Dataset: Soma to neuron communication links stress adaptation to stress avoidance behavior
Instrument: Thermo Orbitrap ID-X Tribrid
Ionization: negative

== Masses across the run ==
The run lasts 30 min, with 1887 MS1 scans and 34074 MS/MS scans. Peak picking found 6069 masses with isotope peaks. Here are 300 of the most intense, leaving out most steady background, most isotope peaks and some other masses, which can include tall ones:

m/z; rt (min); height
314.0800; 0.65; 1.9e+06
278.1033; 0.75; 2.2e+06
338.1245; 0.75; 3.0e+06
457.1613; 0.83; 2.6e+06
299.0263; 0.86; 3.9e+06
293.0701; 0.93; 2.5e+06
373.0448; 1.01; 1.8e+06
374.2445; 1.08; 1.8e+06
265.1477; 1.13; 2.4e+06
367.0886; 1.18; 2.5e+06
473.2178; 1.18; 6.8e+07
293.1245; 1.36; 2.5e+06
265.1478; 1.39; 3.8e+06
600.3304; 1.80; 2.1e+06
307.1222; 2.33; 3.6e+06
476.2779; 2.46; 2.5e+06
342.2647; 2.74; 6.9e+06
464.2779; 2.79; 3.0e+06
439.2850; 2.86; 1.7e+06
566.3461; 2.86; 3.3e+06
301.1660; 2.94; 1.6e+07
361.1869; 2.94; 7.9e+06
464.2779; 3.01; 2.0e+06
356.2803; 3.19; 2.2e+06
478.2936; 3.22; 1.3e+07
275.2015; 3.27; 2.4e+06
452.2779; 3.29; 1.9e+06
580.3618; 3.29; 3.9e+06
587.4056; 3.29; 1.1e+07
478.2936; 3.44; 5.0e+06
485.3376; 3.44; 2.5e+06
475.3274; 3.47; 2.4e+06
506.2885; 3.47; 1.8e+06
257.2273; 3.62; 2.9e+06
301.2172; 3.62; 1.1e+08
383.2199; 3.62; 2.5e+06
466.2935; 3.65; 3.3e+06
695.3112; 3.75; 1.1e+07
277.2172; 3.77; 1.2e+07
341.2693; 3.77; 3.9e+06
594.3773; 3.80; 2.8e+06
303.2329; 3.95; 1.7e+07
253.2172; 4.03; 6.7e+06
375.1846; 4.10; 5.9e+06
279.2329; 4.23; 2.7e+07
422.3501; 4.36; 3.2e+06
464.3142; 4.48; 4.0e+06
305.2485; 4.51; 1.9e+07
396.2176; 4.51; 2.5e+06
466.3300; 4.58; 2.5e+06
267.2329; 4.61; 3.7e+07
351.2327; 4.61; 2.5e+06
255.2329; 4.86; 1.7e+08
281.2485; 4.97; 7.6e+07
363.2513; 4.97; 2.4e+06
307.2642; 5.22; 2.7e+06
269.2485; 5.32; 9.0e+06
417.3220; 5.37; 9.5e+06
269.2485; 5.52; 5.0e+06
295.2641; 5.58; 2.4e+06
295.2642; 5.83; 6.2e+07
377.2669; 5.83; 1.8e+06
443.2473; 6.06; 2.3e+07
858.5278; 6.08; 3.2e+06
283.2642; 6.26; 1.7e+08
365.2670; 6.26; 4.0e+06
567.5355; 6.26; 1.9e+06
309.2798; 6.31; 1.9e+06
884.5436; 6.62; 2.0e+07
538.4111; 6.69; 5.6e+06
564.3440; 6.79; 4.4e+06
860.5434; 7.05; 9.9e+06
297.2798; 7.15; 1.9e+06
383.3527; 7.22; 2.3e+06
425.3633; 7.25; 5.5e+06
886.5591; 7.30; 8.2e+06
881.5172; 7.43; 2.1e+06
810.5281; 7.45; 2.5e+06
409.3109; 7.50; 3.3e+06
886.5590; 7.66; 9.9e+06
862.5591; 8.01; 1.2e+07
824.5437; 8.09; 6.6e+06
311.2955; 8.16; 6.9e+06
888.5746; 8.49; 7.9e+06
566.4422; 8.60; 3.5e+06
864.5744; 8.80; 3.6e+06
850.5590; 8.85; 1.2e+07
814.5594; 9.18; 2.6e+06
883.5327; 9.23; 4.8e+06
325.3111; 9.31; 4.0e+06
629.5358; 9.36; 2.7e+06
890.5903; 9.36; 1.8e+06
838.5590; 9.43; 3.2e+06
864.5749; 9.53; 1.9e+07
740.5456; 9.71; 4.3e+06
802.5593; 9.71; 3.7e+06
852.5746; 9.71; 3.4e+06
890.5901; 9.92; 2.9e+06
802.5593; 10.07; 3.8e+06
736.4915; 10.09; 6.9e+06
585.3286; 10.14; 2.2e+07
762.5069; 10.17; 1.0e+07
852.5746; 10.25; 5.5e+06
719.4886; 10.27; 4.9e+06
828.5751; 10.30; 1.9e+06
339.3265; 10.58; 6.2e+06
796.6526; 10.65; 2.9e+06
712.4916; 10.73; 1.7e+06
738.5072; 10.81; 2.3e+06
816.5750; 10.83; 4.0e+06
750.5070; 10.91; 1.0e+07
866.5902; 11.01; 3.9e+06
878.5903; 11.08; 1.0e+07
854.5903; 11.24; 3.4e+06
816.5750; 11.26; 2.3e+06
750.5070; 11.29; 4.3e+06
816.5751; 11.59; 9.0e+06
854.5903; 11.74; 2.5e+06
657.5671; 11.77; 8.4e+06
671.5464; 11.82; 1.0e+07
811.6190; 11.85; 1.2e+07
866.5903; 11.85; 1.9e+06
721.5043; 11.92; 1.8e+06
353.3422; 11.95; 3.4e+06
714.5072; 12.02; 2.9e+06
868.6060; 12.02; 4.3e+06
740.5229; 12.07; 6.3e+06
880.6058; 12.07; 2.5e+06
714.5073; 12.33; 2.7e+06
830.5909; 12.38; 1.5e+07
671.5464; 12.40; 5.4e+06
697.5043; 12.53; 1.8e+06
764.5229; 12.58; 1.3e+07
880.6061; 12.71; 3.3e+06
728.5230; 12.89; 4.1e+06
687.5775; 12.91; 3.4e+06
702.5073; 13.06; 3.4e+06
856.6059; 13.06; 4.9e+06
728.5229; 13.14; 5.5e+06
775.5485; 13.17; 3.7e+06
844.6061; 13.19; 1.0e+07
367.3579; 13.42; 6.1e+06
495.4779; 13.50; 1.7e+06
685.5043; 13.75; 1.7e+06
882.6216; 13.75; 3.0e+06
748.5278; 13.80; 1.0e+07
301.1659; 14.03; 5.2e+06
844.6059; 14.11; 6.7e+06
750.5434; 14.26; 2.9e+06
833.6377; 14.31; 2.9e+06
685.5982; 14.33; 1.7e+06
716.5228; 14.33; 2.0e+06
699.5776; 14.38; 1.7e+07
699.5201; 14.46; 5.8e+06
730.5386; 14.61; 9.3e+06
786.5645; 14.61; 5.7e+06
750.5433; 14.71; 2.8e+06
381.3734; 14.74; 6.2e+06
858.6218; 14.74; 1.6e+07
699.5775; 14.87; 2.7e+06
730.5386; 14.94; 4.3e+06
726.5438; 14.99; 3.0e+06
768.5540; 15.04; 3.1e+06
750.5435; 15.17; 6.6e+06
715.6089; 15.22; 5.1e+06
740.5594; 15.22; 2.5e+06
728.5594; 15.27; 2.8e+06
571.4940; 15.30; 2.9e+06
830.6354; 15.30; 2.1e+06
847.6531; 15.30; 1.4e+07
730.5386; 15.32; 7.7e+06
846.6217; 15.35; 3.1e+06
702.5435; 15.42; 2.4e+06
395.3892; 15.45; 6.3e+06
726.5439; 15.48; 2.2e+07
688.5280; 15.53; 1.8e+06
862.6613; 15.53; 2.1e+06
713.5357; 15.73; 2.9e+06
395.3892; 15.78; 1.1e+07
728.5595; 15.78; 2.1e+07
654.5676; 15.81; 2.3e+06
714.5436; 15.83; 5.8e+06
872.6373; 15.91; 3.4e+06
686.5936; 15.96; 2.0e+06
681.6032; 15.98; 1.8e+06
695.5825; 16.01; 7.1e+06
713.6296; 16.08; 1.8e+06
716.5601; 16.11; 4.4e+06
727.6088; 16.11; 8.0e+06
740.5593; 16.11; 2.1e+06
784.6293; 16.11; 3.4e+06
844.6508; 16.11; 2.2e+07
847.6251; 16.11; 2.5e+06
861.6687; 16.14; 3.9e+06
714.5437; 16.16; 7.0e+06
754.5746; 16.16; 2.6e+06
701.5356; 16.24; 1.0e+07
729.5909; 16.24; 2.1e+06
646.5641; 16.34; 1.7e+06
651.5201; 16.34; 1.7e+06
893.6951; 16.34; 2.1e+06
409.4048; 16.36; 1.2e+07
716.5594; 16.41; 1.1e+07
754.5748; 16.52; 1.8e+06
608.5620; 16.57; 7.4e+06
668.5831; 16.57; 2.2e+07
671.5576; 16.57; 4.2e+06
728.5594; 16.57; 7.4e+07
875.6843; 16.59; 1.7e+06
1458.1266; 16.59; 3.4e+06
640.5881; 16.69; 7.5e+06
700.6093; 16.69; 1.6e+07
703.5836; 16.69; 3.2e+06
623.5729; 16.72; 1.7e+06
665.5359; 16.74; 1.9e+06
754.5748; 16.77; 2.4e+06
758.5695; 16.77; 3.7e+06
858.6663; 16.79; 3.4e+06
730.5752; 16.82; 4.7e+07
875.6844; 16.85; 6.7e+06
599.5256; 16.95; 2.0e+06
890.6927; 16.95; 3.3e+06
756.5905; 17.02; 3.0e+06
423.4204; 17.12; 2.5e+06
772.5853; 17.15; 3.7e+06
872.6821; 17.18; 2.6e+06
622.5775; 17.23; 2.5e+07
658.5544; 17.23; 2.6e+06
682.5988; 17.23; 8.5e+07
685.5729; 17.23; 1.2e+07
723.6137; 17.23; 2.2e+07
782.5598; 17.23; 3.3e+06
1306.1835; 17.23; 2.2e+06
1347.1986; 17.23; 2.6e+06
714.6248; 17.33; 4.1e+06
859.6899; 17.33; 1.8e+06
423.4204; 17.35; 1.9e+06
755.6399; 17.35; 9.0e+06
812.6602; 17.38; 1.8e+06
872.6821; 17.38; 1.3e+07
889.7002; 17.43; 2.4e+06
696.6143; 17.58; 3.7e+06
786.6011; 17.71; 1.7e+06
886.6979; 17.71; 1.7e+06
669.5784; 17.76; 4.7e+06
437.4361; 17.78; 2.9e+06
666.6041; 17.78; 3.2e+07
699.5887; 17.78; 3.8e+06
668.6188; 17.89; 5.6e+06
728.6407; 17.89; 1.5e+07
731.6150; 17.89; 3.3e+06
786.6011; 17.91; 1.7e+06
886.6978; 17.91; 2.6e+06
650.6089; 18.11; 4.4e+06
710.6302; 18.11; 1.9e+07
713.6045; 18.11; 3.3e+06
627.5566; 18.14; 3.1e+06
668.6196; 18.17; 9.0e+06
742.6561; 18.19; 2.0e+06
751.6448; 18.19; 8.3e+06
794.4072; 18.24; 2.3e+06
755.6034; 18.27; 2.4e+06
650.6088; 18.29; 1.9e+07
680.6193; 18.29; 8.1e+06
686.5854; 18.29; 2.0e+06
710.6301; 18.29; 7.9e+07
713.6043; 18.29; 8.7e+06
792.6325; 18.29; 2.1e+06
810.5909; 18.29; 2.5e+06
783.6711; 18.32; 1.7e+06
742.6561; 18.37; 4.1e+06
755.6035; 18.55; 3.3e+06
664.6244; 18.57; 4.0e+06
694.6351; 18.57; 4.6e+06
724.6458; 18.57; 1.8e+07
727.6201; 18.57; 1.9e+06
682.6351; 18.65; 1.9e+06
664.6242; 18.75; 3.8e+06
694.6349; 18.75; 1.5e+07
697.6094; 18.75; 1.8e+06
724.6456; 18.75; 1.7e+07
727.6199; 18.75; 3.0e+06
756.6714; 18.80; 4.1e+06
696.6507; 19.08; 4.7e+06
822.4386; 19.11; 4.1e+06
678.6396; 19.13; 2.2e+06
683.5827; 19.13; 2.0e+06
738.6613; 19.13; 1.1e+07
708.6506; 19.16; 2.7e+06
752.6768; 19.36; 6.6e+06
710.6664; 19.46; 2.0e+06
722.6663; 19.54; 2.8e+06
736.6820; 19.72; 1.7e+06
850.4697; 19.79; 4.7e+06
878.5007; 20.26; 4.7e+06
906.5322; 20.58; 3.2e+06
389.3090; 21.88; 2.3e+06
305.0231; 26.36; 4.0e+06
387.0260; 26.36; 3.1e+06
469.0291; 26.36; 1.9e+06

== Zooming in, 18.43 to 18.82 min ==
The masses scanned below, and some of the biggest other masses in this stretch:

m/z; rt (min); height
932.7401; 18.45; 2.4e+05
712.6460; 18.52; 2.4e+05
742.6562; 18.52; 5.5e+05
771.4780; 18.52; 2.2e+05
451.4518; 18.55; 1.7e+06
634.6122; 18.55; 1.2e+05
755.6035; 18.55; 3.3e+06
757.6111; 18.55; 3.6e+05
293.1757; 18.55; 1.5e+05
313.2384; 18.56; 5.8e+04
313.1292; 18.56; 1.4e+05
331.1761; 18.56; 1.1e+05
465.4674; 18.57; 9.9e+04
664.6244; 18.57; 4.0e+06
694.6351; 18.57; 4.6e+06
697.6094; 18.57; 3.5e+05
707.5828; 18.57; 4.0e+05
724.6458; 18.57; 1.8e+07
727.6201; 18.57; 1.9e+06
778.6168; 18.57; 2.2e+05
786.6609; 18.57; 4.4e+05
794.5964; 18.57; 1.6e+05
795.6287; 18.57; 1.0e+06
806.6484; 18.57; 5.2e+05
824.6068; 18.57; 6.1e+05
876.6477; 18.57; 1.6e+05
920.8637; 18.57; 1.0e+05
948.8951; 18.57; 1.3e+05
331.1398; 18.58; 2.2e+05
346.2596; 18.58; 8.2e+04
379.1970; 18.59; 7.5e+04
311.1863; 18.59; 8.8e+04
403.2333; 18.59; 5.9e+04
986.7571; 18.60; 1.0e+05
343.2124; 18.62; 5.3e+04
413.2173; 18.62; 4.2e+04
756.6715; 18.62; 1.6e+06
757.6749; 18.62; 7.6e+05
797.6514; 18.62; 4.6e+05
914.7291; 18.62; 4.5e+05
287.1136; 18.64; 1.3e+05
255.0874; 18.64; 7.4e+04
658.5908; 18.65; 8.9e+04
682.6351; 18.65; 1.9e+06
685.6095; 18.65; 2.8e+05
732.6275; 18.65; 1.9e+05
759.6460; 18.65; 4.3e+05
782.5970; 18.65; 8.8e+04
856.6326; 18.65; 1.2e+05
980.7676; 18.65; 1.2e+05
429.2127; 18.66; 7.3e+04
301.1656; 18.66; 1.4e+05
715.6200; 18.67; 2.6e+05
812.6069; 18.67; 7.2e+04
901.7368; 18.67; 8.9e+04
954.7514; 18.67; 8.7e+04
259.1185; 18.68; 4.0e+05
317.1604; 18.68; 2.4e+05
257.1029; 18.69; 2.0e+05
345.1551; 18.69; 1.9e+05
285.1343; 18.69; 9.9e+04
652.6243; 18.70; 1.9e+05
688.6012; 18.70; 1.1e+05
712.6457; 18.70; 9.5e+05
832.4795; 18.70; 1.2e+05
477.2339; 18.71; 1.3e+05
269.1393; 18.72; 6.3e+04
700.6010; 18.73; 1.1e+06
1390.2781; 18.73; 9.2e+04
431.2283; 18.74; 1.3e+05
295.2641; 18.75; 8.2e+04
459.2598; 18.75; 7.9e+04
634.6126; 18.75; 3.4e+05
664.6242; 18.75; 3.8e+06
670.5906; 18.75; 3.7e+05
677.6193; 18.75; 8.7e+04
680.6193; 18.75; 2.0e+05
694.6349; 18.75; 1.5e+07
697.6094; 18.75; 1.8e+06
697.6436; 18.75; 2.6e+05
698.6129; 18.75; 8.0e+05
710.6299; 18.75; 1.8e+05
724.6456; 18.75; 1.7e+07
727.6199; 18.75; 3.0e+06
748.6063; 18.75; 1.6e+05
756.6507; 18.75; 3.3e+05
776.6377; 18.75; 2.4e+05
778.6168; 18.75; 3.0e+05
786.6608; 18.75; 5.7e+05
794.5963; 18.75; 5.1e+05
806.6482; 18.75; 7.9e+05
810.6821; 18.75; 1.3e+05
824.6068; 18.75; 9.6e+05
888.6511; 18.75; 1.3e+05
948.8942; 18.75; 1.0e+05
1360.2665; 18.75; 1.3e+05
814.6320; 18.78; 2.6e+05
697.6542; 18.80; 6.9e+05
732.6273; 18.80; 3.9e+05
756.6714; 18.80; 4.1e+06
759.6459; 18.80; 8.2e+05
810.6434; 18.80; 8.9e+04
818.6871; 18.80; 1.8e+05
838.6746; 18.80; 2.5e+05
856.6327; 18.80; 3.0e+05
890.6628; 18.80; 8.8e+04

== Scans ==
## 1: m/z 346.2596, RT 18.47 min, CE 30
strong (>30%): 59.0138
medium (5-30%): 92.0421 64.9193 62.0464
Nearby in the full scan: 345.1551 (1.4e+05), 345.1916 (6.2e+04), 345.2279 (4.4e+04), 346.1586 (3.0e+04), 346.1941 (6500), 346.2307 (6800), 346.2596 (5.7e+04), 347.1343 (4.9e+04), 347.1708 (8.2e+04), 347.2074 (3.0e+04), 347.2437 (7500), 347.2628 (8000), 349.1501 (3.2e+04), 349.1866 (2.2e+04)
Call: Ion formula C18H36NO5-; adduct and structure open. Estimated probability 0.95.
Peak formulas, by exact mass:
59.0138 = C2H3O2-

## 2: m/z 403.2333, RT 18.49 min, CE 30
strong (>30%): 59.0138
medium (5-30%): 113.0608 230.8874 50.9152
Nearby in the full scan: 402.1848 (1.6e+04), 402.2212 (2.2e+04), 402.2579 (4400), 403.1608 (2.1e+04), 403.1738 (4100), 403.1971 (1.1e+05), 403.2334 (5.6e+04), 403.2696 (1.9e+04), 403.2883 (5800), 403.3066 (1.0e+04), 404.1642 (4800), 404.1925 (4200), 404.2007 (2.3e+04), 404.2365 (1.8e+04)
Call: Ion formula C20H35O8-; adduct and structure open. Estimated probability 0.94.
Peak formulas, by exact mass:
59.0138 = C2H3O2-
113.0608 = C6H9O2-

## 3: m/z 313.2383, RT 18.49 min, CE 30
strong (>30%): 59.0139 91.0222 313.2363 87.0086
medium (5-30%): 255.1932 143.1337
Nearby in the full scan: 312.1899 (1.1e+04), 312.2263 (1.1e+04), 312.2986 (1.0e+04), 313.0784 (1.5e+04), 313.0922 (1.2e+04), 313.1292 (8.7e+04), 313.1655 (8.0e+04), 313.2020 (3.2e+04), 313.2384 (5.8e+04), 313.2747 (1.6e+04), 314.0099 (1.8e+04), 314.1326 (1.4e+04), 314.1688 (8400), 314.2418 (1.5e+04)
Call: Ion formula C18H33O4-; adduct and structure open. Estimated probability 0.90.
Peak formulas, by exact mass:
59.0139 = C2H3O2-
87.0086 = C3H3O3-
313.2363 = C18H33O4- (precursor)

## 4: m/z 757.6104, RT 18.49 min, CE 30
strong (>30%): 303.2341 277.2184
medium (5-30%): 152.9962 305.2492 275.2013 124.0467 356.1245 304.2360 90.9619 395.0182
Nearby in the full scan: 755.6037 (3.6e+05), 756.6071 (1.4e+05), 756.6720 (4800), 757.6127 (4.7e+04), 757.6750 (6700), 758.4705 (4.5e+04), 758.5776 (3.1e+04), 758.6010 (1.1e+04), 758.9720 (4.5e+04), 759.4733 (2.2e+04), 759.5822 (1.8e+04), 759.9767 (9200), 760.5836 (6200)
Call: Tentative composition C44H83O9-. The selected precursor is its M+2 isotope peak.

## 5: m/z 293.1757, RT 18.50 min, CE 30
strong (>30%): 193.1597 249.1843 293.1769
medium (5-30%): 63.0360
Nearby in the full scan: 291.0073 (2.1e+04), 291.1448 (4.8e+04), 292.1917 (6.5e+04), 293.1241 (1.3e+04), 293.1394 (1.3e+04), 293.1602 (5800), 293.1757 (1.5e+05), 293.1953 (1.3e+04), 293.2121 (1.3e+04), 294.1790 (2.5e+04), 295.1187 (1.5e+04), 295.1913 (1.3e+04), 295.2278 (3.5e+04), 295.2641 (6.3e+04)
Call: Ion formula C17H25O4-; adduct and structure open. Estimated probability 0.95.
Structure candidates for C17H26O4 [M-H]-, most likely first:
9% CC(C(=O)O)C(=O)OC1(C(C)C)C2CC3CC(C2)CC1C3
6% CC(C(=O)O)C(=O)OC1(C(C)C)CC2CC1C1CCCC21
85% none of these
Peak formulas, by exact mass:
193.1597 = C13H21O-
293.1769 = C17H25O4- (precursor)

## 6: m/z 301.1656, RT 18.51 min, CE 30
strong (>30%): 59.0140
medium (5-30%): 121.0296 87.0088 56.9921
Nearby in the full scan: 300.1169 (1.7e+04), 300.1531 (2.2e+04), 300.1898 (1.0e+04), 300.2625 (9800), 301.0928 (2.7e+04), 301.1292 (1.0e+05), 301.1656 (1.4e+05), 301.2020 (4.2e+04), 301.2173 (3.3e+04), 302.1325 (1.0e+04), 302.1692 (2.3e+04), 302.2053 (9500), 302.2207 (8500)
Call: Ion formula C15H25O6-; adduct and structure open. Estimated probability 0.97.
Peak formulas, by exact mass:
59.0140 = C2H3O2-
87.0088 = C3H3O3-
121.0296 = C7H5O2-

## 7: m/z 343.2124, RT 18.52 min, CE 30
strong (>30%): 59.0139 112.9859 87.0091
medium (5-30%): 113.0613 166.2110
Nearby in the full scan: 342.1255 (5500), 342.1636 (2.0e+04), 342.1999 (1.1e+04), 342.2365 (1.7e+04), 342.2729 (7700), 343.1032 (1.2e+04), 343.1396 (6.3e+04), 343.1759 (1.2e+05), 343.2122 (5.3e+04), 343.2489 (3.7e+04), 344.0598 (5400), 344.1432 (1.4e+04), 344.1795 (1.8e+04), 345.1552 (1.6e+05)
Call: Ion formula C18H31O6-; adduct and structure open. Estimated probability 0.92.
Peak formulas, by exact mass:
59.0139 = C2H3O2-
87.0091 = C3H3O3-
113.0613 = C6H9O2-

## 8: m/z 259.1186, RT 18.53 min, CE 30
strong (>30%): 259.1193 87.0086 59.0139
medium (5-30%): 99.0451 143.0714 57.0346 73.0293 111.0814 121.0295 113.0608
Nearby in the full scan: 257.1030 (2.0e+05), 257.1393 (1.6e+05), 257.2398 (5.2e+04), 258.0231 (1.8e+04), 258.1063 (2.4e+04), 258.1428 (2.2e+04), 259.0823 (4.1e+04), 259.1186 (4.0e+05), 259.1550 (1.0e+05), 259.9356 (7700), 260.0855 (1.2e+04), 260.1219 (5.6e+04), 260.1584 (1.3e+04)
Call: Ion formula C12H19O6-; adduct and structure open. Estimated probability 0.99.
Peak formulas, by exact mass:
57.0346 = C3H5O-
59.0139 = C2H3O2-
73.0293 = C3H5O2-
87.0086 = C3H3O3-
99.0451 = C5H7O2-
111.0814 = C7H11O-
113.0608 = C6H9O2-
121.0295 = C7H5O2-
143.0714 = C7H11O3-
259.1193 = C12H19O6- (precursor)

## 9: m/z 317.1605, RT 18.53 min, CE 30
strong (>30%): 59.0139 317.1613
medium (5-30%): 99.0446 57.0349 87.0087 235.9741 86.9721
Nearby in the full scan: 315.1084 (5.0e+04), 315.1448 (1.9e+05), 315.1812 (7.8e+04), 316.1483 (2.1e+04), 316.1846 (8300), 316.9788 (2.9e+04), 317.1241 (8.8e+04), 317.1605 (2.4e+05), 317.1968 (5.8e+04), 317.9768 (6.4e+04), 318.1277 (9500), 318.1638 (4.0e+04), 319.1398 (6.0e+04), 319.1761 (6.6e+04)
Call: Ion formula C15H25O7-; adduct and structure open. Estimated probability 0.92.
Peak formulas, by exact mass:
57.0349 = C3H5O-
59.0139 = C2H3O2-
87.0087 = C3H3O3-
99.0446 = C5H7O2-
317.1613 = C15H25O7- (precursor)

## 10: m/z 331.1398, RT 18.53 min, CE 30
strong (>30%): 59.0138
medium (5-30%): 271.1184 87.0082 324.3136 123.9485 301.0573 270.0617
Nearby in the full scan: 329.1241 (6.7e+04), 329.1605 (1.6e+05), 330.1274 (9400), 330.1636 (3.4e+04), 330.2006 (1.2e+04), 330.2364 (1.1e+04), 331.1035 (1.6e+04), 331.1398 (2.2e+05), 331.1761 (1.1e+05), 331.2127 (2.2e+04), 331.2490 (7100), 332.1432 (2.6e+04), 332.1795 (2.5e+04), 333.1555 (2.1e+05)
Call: Ion formula C15H23O8-; adduct and structure open. Estimated probability 0.99.
Peak formulas, by exact mass:
59.0138 = C2H3O2-
87.0082 = C3H3O3-
271.1184 = C13H19O6- (C2H4O2 lost)

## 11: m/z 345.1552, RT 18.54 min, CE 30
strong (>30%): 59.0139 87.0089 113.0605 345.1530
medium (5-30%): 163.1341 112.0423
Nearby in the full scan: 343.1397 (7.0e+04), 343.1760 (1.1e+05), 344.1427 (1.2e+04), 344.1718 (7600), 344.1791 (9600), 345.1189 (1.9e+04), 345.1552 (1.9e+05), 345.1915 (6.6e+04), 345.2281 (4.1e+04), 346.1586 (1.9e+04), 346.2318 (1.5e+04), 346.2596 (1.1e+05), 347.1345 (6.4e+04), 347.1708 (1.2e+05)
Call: Tentative composition C16H25O8-. Estimated probability 0.86.
Peak formulas, by exact mass:
59.0139 = C2H3O2-
87.0089 = C3H3O3-
113.0605 = C6H9O2-
163.1341 = C8H19O3-
345.1530 = C16H25O8- (precursor)

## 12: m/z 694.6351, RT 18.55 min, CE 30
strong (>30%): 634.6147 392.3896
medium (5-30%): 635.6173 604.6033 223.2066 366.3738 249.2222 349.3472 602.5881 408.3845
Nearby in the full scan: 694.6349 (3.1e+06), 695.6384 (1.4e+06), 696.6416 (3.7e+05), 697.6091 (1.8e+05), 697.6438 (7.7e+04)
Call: Tentative: Cer 41:1;O2 (C41H81NO3, [M+CH3COO]-). Compound class: ceramide.
Peak formulas, by exact mass:
223.2066 = C15H27O-
249.2222 = C17H29O-
366.3738 = C24H48NO-
392.3896 = C26H50NO-
604.6033 = C40H78NO2- (C3H6O3 lost)
634.6147 = C41H80NO3- (C2H4O2 lost)

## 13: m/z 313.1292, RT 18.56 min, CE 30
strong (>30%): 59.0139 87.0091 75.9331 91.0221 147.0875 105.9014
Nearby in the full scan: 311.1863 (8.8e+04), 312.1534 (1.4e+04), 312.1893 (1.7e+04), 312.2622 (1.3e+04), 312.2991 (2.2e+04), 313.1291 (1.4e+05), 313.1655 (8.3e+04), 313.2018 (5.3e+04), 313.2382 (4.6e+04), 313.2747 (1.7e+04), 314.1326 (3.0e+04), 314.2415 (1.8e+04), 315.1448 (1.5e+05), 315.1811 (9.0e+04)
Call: Ion formula C15H21O7-; adduct and structure open. Another ion of the same compound would help confirm this. Estimated probability 0.96.
Peak formulas, by exact mass:
59.0139 = C2H3O2-
87.0091 = C3H3O3-

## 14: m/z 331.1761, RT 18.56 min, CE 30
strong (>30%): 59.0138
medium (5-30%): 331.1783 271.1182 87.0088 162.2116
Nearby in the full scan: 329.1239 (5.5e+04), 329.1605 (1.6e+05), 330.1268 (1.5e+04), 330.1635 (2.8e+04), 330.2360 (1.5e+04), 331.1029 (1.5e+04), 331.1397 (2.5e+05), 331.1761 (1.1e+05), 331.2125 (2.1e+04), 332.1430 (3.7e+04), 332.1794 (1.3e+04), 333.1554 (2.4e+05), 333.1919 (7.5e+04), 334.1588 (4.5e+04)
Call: Ion formula C16H27O7-; adduct and structure open. Estimated probability 0.98.
Peak formulas, by exact mass:
59.0138 = C2H3O2-
87.0088 = C3H3O3-
271.1182 = C13H19O6- (C3H8O lost)
331.1783 = C16H27O7- (precursor)

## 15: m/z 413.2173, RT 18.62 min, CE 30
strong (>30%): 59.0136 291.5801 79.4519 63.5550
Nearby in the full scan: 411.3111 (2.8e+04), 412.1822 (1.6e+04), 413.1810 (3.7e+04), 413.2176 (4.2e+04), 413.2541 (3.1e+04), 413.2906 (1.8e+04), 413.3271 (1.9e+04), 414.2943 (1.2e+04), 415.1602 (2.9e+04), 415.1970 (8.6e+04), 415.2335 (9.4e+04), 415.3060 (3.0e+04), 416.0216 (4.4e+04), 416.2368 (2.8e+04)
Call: Tentative composition C21H33O8-. A better scan would help confirm this. Some main peaks are unassigned, so the spectrum may be mixed. The spectrum may be mixed.

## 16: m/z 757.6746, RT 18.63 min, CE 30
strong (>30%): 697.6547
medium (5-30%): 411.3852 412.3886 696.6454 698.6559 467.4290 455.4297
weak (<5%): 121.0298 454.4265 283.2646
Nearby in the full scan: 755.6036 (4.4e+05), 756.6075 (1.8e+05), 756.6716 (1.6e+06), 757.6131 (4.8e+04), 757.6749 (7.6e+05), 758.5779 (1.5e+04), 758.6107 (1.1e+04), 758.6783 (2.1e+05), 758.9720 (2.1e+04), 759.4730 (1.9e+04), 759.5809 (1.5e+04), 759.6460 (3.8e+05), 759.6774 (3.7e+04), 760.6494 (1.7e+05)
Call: Ion formula C45H90NO7-; adduct and structure open. The selected precursor is its M+1 isotope peak.

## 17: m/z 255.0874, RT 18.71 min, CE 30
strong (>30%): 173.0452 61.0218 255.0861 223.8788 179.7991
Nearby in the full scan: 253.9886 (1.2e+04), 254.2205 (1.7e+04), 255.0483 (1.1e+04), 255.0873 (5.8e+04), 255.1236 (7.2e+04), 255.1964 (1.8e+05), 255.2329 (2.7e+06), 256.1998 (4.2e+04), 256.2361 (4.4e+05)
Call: Tentative composition C12H15O6-. A better scan would help confirm this. The spectrum may be mixed.

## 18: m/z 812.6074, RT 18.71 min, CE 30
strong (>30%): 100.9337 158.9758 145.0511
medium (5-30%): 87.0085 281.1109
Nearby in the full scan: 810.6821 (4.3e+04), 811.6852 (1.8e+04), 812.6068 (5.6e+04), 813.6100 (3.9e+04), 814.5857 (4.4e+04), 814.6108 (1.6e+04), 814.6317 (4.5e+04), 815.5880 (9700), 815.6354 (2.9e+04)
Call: No annotation.

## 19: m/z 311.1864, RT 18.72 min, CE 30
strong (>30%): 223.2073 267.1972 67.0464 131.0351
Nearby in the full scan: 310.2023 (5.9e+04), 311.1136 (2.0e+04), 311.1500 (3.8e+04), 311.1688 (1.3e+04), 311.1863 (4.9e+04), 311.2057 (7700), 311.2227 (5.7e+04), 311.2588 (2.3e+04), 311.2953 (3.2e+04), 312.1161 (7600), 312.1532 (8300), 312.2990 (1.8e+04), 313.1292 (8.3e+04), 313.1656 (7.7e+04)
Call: Tentative composition C17H27O5-. Estimated probability 0.85. The spectrum may be mixed.
Peak formulas, by exact mass:
131.0351 = C5H7O4-
223.2073 = C15H27O- (C2O4 lost)
267.1972 = C16H27O3- (CO2 lost)

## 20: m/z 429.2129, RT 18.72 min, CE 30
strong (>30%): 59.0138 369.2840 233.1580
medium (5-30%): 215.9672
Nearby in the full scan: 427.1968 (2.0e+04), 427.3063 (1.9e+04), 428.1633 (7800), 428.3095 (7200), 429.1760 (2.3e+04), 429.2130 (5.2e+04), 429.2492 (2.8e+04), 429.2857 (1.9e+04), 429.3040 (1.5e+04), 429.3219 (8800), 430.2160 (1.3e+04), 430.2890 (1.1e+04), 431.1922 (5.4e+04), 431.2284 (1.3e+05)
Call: Tentative composition C21H33O9-. A better scan would help confirm this. Some main peaks are unassigned, so the spectrum may be mixed. The spectrum may be mixed.

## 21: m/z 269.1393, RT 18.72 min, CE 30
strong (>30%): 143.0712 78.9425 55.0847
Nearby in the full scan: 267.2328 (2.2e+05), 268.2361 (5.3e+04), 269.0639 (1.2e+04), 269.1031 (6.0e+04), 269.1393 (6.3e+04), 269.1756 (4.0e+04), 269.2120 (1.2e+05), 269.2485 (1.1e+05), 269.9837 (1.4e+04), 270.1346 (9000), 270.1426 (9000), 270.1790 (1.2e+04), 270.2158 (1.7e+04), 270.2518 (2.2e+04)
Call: Tentative composition C14H21O5-. The spectrum may be mixed.

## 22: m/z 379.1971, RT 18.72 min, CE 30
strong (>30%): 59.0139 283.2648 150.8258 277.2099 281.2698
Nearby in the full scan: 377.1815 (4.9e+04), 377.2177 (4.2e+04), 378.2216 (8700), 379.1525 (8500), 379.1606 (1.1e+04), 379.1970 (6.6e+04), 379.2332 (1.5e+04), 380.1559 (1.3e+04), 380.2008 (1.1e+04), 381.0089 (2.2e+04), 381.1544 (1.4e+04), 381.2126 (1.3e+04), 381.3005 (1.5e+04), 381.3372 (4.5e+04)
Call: Tentative composition C17H31O9-. A better scan would help confirm this. Some main peaks are unassigned, so the spectrum may be mixed.

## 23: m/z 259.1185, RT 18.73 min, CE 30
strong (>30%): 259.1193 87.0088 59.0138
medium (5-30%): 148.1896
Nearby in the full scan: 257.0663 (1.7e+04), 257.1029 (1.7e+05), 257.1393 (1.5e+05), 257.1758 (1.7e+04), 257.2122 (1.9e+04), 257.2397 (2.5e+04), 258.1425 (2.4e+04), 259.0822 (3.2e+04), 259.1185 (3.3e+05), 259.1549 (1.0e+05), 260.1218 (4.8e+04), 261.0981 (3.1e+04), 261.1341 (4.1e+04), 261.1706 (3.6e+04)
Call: Ion C12H19O6-, likely [M-H]- of C12H20O6; structure open. Estimated probability 0.72.
Structure candidates for C12H20O6 [M-H]-, most likely first:
9% 8-[(2S,4S)-2,4-dihydroxy-3-oxooxolan-2-yl]octanoic acid, O=C(O)CCCCCCCC1(O)OCC(O)C1=O
3% CC(=O)OCCCC(O)CC1CC(O)CC(=O)O1
88% none of these
Peak formulas, by exact mass:
59.0138 = C2H3O2-
87.0088 = C3H3O3-
259.1193 = C12H19O6- (precursor)

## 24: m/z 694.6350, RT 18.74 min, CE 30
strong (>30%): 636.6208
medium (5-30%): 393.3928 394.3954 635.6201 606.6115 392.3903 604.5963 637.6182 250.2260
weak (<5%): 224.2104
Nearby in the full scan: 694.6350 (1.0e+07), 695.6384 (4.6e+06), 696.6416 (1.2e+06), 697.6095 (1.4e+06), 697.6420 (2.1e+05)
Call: Tentative composition C43H84NO5-. Some main peaks are unassigned, so the spectrum may be mixed.

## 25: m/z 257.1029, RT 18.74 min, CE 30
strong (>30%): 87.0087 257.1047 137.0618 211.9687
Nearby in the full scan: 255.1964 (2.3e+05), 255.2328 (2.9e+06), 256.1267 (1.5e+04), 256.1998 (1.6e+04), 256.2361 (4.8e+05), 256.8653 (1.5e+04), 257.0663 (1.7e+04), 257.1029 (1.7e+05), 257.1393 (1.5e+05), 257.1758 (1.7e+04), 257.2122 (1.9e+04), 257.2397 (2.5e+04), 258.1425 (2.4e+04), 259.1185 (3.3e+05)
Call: Tentative composition C12H17O6-. The spectrum may be mixed.

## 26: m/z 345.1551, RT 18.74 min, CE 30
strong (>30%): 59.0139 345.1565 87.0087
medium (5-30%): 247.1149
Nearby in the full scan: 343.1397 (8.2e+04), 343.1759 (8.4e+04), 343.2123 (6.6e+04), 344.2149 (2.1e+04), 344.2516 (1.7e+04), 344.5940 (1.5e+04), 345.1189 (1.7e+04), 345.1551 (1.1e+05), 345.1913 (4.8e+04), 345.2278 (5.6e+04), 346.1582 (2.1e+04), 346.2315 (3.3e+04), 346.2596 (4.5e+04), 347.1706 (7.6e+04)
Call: Tentative composition C16H25O8-. Estimated probability 0.82. The spectrum may be mixed.
Peak formulas, by exact mass:
59.0139 = C2H3O2-
87.0087 = C3H3O3-
345.1565 = C16H25O8- (precursor)

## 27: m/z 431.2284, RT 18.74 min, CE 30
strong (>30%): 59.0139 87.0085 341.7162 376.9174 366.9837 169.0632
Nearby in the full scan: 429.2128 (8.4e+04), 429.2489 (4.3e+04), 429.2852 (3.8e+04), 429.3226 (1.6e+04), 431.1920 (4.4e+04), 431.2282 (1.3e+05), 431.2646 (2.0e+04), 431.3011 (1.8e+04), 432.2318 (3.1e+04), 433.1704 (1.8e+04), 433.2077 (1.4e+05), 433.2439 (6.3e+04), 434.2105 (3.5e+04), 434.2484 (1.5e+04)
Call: Ion formula C21H35O9-; adduct and structure open. A better scan would help confirm this. Some main peaks are unassigned, so the spectrum may be mixed.

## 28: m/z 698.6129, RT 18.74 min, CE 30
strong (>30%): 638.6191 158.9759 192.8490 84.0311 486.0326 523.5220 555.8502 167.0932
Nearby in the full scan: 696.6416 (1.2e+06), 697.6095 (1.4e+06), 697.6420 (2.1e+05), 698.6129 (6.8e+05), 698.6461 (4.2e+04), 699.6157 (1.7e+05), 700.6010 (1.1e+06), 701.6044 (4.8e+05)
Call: Likely inorganic or metal-containing ion. Estimated probability 0.65.

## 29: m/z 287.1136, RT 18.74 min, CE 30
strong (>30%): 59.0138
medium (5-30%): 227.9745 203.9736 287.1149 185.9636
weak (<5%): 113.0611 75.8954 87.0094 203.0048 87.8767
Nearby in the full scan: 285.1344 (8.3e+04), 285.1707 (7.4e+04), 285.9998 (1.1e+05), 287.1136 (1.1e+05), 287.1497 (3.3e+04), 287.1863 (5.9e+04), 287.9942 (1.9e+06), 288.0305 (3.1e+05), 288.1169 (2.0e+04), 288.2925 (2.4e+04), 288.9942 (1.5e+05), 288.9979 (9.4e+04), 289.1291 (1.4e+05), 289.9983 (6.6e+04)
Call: Tentative composition C13H19O7-. Estimated probability 0.56.
Peak formulas, by exact mass:
59.0138 = C2H3O2-
113.0611 = C6H9O2-
287.1149 = C13H19O7- (precursor)

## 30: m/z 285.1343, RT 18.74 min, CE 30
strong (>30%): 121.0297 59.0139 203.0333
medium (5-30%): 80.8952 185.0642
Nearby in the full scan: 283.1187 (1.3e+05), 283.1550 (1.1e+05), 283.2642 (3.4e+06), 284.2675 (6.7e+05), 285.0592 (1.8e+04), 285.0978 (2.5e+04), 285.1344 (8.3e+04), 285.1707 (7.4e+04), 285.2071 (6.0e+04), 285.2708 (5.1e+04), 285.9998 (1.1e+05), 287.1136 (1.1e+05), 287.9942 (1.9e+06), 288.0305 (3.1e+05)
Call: Tentative composition C14H21O6-. Estimated probability 0.90. The spectrum may be mixed.
Peak formulas, by exact mass:
59.0139 = C2H3O2-
121.0297 = C7H5O2-

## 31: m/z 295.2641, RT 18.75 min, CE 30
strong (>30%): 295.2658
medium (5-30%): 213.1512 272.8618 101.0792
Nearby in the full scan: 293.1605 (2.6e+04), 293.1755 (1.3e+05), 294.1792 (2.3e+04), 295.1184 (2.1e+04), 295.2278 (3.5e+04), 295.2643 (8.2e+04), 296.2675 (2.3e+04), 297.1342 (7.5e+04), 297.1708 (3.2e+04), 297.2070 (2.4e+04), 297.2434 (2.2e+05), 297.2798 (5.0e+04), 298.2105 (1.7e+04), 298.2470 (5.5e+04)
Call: Ion formula C19H35O2-; adduct and structure open. Possibly formed in the source.

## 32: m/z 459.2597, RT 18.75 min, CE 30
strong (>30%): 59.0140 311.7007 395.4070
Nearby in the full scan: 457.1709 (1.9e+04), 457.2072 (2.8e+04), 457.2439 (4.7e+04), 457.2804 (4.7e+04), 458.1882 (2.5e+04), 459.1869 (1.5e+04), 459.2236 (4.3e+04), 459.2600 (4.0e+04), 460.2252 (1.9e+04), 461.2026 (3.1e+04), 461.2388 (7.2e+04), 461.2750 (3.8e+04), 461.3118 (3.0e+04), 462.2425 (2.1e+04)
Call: Tentative composition C23H39O9-. Another ion of the same compound would help confirm this. Estimated probability 0.62. The spectrum may be mixed.
Peak formulas, by exact mass:
59.0140 = C2H3O2-

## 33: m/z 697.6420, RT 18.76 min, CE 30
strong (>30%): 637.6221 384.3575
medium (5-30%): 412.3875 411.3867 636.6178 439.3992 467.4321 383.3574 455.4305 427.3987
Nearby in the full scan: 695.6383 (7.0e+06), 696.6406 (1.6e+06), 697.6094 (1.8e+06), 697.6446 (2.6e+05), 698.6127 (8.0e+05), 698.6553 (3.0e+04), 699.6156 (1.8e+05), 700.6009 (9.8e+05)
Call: Precursor loses C2H4O2 to 637.6221. The spectrum may be mixed.

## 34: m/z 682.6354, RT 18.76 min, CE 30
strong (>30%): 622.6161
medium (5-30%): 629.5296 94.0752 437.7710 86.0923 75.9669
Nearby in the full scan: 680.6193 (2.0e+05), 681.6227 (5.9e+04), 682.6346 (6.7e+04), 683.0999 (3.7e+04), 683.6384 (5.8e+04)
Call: Tentatively the lipid Cer 40:0;O2 (C40H81NO3, [M+CH3COO]-). Some main peaks are unassigned, so the spectrum may be mixed.

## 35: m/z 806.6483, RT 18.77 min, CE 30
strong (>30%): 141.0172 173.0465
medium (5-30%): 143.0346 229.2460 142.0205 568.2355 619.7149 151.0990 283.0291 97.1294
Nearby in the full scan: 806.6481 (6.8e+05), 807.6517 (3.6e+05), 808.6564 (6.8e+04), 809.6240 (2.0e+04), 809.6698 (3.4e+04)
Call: No confident match or formula.

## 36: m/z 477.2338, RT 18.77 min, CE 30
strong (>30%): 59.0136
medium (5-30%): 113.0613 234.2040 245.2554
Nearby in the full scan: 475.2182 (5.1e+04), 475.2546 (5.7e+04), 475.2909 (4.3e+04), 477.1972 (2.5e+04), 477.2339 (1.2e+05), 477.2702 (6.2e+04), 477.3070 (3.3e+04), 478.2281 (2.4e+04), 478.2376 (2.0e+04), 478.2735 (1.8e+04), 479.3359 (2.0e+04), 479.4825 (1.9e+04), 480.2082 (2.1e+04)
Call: Tentative composition C22H37O11-. Estimated probability 0.64.
Peak formulas, by exact mass:
59.0136 = C2H3O2-
113.0613 = C6H9O2-

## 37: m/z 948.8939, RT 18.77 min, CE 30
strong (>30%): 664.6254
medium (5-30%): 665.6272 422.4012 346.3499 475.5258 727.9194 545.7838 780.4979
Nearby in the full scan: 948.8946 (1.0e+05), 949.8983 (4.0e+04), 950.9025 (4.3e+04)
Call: Tentative composition C60H118NO6-. A better scan would help confirm this. Estimated probability 0.71.
Peak formulas, by exact mass:
422.4012 = C27H52NO2-
475.5258 = C34H67-
664.6254 = C42H82NO4-

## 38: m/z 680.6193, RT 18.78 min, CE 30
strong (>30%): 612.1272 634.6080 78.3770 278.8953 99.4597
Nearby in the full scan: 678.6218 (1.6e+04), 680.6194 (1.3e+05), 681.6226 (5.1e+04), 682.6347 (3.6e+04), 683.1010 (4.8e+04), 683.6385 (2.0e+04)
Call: Comes out with scan 24, and the two masses fit one molecule, C41H81NO3, as [M+CH3COO]- there and [M+HCOO]- here. That would make the ion C42H82NO5-.

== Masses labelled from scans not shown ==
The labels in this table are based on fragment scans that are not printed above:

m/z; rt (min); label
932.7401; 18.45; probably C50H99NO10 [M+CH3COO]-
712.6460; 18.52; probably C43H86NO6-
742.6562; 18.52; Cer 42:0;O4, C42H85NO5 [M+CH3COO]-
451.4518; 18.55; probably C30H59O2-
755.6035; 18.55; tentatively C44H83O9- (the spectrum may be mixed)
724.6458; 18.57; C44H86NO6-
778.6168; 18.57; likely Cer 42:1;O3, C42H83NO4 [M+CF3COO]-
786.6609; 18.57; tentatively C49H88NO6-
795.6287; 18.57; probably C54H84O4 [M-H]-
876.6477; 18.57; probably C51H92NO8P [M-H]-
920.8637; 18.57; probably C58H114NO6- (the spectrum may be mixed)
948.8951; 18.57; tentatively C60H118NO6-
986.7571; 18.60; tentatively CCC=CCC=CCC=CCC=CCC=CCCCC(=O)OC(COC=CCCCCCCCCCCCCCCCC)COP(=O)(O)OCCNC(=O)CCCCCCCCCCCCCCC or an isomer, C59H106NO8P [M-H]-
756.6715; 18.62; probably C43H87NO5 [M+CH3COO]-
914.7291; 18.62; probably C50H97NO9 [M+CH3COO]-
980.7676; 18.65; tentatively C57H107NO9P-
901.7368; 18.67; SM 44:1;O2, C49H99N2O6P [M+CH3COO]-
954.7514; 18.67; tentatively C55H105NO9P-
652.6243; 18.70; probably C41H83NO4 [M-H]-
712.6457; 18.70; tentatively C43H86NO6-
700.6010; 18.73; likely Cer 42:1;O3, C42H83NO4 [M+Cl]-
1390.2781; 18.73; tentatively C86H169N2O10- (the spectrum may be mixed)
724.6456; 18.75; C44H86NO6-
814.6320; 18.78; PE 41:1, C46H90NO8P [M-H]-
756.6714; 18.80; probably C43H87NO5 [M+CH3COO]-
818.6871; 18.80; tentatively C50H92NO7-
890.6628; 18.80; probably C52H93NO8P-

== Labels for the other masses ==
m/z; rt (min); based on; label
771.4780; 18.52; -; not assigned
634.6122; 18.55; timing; probably [M-H]- of the molecule that gives 694.6351 (tentatively Cer 41:1;O2 or an isomer)
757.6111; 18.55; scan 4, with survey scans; probably an isotope peak of 755.6035
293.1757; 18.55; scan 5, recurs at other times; C17H25O4- (perhaps background, or a peak's tail)
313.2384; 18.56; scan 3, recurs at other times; C18H33O4- (perhaps background, or a peak's tail)
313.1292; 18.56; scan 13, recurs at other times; probably C15H21O7- (perhaps background, or a peak's tail)
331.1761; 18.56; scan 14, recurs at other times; C16H27O7- (perhaps background, or a peak's tail)
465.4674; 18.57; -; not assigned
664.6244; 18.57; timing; probably [M-H]- of the molecule that gives 778.6168 (likely Cer 42:1;O3)
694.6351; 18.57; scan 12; tentatively Cer 41:1;O2 or an isomer, C41H81NO3 [M+CH3COO]-
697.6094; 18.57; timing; probably [M+NO3]- of the molecule that gives 694.6351 (tentatively Cer 41:1;O2 or an isomer)
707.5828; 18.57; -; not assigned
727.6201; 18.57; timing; probably [M+NO3]- of the molecule that gives 778.6168 (likely Cer 42:1;O3)
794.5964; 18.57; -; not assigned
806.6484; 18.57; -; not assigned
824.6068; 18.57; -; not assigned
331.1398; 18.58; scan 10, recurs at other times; C15H23O8- (perhaps background, or a peak's tail)
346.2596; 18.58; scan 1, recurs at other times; C18H36NO5- (perhaps background, or a peak's tail)
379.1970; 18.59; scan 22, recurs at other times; tentatively C17H31O9- (the spectrum may be mixed) (perhaps background, or a peak's tail)
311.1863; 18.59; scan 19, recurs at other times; tentatively C17H27O5- (the spectrum may be mixed) (perhaps background, or a peak's tail)
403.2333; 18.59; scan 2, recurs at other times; C20H35O8- (perhaps background, or a peak's tail)
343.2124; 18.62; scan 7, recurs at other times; C18H31O6- (perhaps background, or a peak's tail)
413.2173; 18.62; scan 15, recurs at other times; tentatively C21H33O8- (the spectrum may be mixed) (perhaps background, or a peak's tail)
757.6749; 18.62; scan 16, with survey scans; probably an isotope peak of 756.6715
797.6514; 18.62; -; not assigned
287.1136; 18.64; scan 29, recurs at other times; tentatively C13H19O7- (perhaps background, or a peak's tail)
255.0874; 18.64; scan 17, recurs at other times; tentatively C12H15O6- (the spectrum may be mixed) (perhaps background, or a peak's tail)
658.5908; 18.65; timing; probably [M+Cl]- of the molecule that gives 682.6351 (tentatively Cer 40:0;O2)
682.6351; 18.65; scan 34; tentatively Cer 40:0;O2, C40H81NO3 [M+CH3COO]- (the spectrum may be mixed)
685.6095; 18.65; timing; probably [M+NO3]- of the molecule that gives 682.6351 (tentatively Cer 40:0;O2)
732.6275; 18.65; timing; probably [M+Cl]- of the molecule that gives 756.6715 (C43H87NO5)
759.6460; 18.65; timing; probably [M+NO3]- of the molecule that gives 756.6715 (C43H87NO5)
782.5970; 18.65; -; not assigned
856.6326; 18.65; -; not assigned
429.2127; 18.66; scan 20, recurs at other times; tentatively C21H33O9- (the spectrum may be mixed) (perhaps background, or a peak's tail)
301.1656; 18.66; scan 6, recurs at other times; C15H25O6- (perhaps background, or a peak's tail)
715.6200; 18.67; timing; probably [M+NO3]- of the molecule that gives 652.6243 (C41H83NO4)
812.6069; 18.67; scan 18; not assigned
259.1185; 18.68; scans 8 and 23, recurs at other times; probably C12H20O6 [M-H]- (perhaps background, or a peak's tail)
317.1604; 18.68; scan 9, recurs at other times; C15H25O7- (perhaps background, or a peak's tail)
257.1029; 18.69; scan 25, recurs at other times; tentatively C12H17O6- (the spectrum may be mixed) (perhaps background, or a peak's tail)
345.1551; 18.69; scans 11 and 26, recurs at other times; tentatively C16H25O8- (perhaps background, or a peak's tail)
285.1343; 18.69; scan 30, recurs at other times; tentatively C14H21O6- (the spectrum may be mixed) (perhaps background, or a peak's tail)
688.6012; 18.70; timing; probably [M+Cl]- of the molecule that gives 652.6243 (C41H83NO4)
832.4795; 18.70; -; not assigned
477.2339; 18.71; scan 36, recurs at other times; tentatively C22H37O11- (perhaps background, or a peak's tail)
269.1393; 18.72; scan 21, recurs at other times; tentatively C14H21O5- (the spectrum may be mixed) (perhaps background, or a peak's tail)
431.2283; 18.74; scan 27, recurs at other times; probably C21H35O9- (the spectrum may be mixed) (perhaps background, or a peak's tail)
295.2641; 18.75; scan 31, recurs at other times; probably C19H35O2- (perhaps background, or a peak's tail)
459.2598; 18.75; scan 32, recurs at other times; tentatively C23H39O9- (the spectrum may be mixed) (perhaps background, or a peak's tail)
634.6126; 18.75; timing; probably [M-H]- of the molecule that gives 694.6349 (tentatively C41H81NO3)
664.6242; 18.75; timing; probably [M-H]- of the molecule that gives 700.6010 (likely Cer 42:1;O3)
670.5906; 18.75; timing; probably [M+Cl]- of the molecule that gives 694.6349 (tentatively C41H81NO3)
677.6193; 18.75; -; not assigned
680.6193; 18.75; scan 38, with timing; probably [M+HCOO]- of the molecule that gives 694.6349 (tentatively C41H81NO3)
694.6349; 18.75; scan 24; tentatively C43H84NO5- (the spectrum may be mixed), which with 634.6126, 680.6193, 670.5906, 697.6094 and 748.6063 fits [M+CH3COO]- of C41H81NO3
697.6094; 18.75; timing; probably [M+NO3]- of the molecule that gives 694.6349 (tentatively C41H81NO3)
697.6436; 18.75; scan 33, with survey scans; probably an isotope peak of 694.6349
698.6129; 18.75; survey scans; probably an isotope peak of 697.6094
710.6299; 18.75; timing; probably [M+HCOO]- of the molecule that gives 700.6010 (likely Cer 42:1;O3)
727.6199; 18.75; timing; probably [M+NO3]- of the molecule that gives 700.6010 (likely Cer 42:1;O3)
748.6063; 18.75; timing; probably [M+CF3COO]- of the molecule that gives 694.6349 (tentatively C41H81NO3)
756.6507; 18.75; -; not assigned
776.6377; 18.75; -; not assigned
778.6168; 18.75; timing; probably [M+CF3COO]- of the molecule that gives 700.6010 (likely Cer 42:1;O3)
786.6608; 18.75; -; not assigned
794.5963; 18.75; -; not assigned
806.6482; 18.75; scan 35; not assigned
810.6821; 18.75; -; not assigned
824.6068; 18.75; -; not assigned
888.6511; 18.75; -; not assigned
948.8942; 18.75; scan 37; tentatively C60H118NO6-
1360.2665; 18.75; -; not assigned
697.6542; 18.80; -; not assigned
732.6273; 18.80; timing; probably [M+Cl]- of the molecule that gives 756.6714 (C43H87NO5)
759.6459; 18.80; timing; probably [M+NO3]- of the molecule that gives 756.6714 (C43H87NO5)
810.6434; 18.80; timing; probably [M+CF3COO]- of the molecule that gives 756.6714 (C43H87NO5)
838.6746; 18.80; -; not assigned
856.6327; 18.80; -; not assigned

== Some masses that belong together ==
- At 18.57 min, 3 masses probably come from one molecule, likely Cer 42:1;O3 (C42H83NO4): 778.6168 [M+CF3COO]-, 664.6244 [M-H]- and 727.6201 [M+NO3]-.
- At 18.57 min, 3 masses probably come from one molecule, tentatively Cer 41:1;O2 or an isomer (C41H81NO3): 694.6351 [M+CH3COO]-, 634.6122 [M-H]- and 697.6094 [M+NO3]-.
- At 18.62 min, 3 masses probably come from one molecule, C43H87NO5: 756.6715 [M+CH3COO]-, 732.6275 [M+Cl]- and 759.6460 [M+NO3]-.
- At 18.65 min, 3 masses probably come from one molecule, tentatively Cer 40:0;O2 (C40H81NO3): 682.6351 [M+CH3COO]-, 658.5908 [M+Cl]- and 685.6095 [M+NO3]-.
- At 18.70 min, 3 masses probably come from one molecule, C41H83NO4: 652.6243 [M-H]-, 688.6012 [M+Cl]- and 715.6200 [M+NO3]-.
- At 18.73 min, 5 masses probably come from one molecule, likely Cer 42:1;O3 (C42H83NO4): 700.6010 [M+Cl]-, 664.6242 [M-H]-, 710.6299 [M+HCOO]-, 727.6199 [M+NO3]- and 778.6168 [M+CF3COO]-.
- At 18.75 min, 6 masses probably come from one molecule, C41H81NO3: 694.6349 [M+CH3COO]-, 634.6126 [M-H]-, 680.6193 [M+HCOO]-, 670.5906 [M+Cl]-, 697.6094 [M+NO3]- and 748.6063 [M+CF3COO]-.
- At 18.80 min, 4 masses probably come from one molecule, C43H87NO5: 756.6714 [M+CH3COO]-, 732.6273 [M+Cl]-, 759.6459 [M+NO3]- and 810.6434 [M+CF3COO]-.